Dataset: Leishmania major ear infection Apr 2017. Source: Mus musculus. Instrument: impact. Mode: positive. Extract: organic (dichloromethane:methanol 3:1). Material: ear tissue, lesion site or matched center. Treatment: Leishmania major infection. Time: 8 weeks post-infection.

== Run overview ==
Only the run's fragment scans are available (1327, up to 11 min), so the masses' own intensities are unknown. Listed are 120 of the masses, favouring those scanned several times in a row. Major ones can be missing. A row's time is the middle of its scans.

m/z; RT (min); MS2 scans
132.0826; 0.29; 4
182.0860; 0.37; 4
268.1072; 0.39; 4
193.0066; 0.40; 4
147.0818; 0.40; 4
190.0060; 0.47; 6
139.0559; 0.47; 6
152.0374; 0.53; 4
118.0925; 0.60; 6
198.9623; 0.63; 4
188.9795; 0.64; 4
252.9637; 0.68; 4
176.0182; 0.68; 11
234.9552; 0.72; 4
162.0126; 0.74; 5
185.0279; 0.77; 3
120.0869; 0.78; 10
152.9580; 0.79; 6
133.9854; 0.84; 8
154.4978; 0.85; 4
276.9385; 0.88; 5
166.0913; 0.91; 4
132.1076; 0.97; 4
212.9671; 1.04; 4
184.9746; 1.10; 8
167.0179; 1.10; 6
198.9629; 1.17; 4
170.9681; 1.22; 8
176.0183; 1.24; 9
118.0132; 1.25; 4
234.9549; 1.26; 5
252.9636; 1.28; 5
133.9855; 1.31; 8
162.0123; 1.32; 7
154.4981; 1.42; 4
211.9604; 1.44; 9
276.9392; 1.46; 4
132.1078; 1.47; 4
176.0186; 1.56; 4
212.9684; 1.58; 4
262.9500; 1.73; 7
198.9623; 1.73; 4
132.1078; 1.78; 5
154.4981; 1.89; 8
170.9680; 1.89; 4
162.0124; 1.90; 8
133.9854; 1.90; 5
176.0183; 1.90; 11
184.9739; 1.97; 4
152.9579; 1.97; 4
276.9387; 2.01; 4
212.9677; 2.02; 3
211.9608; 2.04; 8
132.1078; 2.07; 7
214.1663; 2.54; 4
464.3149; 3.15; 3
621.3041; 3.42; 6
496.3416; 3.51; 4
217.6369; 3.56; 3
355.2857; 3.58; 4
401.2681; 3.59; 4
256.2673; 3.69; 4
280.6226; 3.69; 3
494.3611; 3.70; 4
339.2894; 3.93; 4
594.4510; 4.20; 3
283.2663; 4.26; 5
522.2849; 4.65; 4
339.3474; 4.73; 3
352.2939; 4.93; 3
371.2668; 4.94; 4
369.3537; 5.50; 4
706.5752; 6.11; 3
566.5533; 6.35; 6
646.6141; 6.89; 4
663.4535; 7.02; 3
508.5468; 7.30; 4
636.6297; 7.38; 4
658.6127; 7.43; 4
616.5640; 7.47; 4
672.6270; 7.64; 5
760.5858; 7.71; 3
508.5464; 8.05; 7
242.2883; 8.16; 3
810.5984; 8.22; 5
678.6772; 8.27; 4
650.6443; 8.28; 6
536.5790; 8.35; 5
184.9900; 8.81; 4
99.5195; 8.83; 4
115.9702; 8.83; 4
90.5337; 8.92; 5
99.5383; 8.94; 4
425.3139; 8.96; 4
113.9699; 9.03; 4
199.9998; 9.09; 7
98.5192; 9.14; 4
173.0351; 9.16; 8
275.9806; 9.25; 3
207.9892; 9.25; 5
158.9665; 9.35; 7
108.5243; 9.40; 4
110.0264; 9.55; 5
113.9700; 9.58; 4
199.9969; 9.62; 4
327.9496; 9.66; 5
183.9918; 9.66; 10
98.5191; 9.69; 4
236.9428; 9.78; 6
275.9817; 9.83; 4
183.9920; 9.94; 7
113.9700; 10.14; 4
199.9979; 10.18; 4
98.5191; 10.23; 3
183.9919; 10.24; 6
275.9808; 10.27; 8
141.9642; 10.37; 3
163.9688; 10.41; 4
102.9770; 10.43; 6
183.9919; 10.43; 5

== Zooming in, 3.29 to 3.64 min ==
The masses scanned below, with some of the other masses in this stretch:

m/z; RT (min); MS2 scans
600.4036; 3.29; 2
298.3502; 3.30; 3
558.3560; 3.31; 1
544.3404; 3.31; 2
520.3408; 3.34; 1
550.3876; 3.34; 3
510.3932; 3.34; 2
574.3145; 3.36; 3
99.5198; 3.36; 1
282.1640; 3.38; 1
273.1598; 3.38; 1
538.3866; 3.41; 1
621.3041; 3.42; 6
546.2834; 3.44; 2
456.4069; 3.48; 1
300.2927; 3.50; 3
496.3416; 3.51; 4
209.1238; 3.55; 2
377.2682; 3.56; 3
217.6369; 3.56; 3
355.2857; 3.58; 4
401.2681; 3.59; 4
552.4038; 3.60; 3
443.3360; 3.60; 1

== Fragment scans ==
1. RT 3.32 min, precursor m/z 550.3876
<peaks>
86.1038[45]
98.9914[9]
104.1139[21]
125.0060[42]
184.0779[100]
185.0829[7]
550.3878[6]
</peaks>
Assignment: Ion C28H57NO7P+, likely [M+H]+ of C28H56NO7P; structure open. Some main peaks are unassigned, so the spectrum may be mixed.

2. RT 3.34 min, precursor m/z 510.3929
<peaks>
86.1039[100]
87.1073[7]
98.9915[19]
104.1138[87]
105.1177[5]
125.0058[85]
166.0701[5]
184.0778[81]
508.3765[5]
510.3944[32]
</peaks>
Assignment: Ion formula C26H57NO6P+; adduct and structure open. Some main peaks are unassigned, so the spectrum may be mixed.

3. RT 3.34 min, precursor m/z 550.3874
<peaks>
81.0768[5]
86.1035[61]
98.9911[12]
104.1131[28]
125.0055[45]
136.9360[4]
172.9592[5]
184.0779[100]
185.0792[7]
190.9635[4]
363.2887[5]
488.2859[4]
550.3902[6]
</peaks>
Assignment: A weak lead: LPC 20:1, C28H56NO7P, [M+H]+. Some main peaks are unassigned, so the spectrum may be mixed.

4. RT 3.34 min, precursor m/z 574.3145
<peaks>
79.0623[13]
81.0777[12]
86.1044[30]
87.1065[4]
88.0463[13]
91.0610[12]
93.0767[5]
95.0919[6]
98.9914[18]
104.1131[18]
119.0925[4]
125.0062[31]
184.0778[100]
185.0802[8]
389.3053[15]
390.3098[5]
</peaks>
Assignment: Best ion formula, uncertain: C28H49NO9P+. A better scan would help confirm this.

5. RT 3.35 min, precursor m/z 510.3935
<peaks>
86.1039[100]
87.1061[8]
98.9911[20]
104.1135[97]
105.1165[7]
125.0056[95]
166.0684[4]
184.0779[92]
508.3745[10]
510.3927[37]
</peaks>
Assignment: Ion formula C26H57NO6P+; adduct and structure open. Some main peaks are unassigned, so the spectrum may be mixed.

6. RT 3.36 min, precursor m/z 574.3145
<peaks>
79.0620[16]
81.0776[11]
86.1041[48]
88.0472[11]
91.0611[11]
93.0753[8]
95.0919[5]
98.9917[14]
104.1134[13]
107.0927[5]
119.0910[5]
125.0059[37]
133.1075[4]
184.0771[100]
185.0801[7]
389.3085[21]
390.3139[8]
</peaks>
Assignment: Best ion formula, uncertain: C28H49NO9P+.

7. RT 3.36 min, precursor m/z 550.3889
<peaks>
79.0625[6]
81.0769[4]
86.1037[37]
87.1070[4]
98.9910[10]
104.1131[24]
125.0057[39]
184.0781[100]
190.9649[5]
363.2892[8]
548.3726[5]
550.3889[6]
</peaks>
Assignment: Ion C28H57NO7P+, likely [M+H]+ of C28H56NO7P; structure open. Some main peaks are unassigned, so the spectrum may be mixed.

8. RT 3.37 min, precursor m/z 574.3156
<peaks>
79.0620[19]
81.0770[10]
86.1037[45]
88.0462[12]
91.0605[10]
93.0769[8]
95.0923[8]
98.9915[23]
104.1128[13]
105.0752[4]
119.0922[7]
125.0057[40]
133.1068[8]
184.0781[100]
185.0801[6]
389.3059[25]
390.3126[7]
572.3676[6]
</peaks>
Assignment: Best ion formula, uncertain: C28H49NO9P+. A better scan would help confirm this.

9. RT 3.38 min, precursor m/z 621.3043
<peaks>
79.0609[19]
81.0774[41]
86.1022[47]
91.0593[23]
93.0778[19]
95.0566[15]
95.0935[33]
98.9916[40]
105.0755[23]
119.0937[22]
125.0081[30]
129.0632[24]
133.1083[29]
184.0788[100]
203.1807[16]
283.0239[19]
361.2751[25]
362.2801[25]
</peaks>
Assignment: Best ion formula, uncertain: C29H50O12P+. A better scan would help confirm this. Some main peaks are unassigned, so the spectrum may be mixed.

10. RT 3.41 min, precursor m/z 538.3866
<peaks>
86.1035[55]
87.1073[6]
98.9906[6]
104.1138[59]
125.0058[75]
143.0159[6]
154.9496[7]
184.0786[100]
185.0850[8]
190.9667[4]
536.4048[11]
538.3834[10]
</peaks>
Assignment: Ion formula C27H57NO7P+; adduct and structure open. Some main peaks are unassigned, so the spectrum may be mixed.

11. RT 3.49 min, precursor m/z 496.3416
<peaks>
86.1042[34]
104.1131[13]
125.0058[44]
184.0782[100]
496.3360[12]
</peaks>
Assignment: Best ion formula, uncertain: C24H51NO7P+. A better scan would help confirm this.
Peak assignments:
- 184.0782 C12H10NO+

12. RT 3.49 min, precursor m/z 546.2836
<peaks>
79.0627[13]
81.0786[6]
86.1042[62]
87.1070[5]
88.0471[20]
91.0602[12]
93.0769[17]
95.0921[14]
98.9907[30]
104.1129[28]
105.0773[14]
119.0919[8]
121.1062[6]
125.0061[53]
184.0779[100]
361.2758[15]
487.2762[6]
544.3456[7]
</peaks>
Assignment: Best ion formula, uncertain: C26H45NO9P+. The call may need more than this one scan. Some main peaks are unassigned, so the spectrum may be mixed.

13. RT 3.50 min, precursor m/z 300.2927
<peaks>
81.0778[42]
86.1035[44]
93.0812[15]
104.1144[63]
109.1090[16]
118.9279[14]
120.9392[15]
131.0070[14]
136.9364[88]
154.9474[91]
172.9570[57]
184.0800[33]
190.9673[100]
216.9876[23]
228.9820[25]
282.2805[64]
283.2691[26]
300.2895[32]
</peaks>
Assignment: Precursor loses NH3 to 283.2691. No formula scored well. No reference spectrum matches.

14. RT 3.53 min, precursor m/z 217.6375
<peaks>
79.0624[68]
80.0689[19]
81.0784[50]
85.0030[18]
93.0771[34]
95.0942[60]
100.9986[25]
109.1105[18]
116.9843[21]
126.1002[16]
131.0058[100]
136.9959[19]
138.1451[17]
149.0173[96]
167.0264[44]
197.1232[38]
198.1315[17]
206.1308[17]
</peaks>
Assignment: No formula scored well. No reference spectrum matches.

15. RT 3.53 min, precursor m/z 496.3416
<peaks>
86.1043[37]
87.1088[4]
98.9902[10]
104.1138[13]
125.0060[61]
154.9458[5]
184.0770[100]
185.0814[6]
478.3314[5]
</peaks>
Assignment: Best ion formula, uncertain: C24H51NO7P+. A better scan would help confirm this. Some main peaks are unassigned, so the spectrum may be mixed.

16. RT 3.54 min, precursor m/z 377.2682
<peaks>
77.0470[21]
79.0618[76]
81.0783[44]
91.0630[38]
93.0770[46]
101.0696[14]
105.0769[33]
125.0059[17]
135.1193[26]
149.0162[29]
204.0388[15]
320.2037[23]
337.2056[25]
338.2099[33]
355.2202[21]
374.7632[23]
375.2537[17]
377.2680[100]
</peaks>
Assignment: Best ion formula, uncertain: C21H38NaO4+. This ion alone may not settle the call. Some main peaks are unassigned, so the spectrum may be mixed.

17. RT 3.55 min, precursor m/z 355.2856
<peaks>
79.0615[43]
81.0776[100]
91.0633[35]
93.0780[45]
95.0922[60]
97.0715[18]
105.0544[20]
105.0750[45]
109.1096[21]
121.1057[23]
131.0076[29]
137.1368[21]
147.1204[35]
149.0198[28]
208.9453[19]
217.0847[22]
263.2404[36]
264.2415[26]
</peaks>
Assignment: Best ion formula, uncertain: C21H39O4+. A better scan would help confirm this. Some main peaks are unassigned, so the spectrum may be mixed.

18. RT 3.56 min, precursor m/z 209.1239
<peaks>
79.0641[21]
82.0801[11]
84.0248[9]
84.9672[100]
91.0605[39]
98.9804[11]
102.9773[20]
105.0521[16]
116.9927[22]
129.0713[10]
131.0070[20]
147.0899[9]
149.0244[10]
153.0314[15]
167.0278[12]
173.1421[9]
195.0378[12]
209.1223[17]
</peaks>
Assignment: No formula scored well. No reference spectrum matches.

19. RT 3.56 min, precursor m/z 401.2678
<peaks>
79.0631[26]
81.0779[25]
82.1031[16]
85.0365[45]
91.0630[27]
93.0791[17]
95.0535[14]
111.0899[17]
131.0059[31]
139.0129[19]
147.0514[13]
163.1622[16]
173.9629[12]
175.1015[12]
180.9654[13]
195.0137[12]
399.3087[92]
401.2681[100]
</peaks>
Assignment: No formula scored well. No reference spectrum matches.

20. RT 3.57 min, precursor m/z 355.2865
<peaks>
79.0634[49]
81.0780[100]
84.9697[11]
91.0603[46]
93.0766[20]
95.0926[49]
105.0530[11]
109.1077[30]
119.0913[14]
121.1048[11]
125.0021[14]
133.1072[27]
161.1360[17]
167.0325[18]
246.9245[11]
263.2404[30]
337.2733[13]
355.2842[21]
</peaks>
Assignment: Best ion formula, uncertain: C21H39O4+. A better scan would help confirm this. Some main peaks are unassigned, so the spectrum may be mixed.

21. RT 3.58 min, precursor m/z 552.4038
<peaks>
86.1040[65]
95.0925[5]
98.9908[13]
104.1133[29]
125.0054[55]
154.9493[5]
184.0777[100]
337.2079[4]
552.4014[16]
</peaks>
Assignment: A weak lead: LPC 20:0, C28H58NO7P, [M+H]+. Some main peaks are unassigned, so the spectrum may be mixed.

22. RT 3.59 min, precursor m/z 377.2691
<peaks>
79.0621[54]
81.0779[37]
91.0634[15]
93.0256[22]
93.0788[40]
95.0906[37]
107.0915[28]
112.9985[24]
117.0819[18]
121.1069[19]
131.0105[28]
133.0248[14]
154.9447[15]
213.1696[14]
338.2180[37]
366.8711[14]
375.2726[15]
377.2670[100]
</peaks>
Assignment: Best ion formula, uncertain: C23H37O4+. Some main peaks are unassigned, so the spectrum may be mixed.

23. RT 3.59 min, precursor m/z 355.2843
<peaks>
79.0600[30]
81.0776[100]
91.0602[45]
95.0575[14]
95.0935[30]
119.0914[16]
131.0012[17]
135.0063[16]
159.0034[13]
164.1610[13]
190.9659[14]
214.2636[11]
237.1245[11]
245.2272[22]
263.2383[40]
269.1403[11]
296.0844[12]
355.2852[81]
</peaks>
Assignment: Best ion formula, uncertain: C21H39O4+. Some main peaks are unassigned, so the spectrum may be mixed.

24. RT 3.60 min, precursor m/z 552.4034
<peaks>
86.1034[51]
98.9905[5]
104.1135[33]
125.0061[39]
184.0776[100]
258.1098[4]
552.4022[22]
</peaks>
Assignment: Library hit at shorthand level: LPC 20:0 | C28H58NO7P | [M+H]+. Belongs to lysophosphatidylcholine.
Peak assignments:
- 184.0776 C12H10NO+
- 258.1098 C8H21NO6P+
- 552.4022 precursor

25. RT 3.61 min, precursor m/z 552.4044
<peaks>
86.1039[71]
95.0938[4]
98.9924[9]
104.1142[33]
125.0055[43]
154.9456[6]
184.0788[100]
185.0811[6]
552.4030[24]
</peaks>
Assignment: Ion formula C28H59NO7P+; adduct and structure open. Some main peaks are unassigned, so the spectrum may be mixed.

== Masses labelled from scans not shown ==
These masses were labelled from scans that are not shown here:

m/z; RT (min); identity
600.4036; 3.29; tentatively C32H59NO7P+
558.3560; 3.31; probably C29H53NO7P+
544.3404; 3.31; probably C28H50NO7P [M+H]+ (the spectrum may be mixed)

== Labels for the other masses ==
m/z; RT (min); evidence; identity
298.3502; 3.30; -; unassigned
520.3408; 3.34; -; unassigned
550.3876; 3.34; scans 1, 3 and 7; tentatively LPC 20:1, C28H56NO7P [M+H]+ (the spectrum may be mixed)
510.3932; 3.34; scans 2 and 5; probably C26H57NO6P+ (the spectrum may be mixed)
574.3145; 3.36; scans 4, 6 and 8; tentatively C28H49NO9P+
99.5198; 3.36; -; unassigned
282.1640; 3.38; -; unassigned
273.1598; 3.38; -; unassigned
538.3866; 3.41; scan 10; probably C27H57NO7P+ (the spectrum may be mixed)
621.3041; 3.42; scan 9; tentatively C29H50O12P+ (the spectrum may be mixed)
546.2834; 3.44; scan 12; tentatively C26H45NO9P+ (the spectrum may be mixed)
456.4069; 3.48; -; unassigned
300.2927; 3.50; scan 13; unassigned
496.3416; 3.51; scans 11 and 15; tentatively C24H51NO7P+
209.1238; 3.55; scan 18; unassigned
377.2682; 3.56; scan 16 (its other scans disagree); tentatively C21H38NaO4+ (the spectrum may be mixed)
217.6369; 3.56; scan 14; unassigned
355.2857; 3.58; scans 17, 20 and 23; tentatively C21H39O4+ (the spectrum may be mixed)
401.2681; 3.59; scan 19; unassigned
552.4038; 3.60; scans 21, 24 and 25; putatively LPC 20:0, C28H58NO7P [M+H]+
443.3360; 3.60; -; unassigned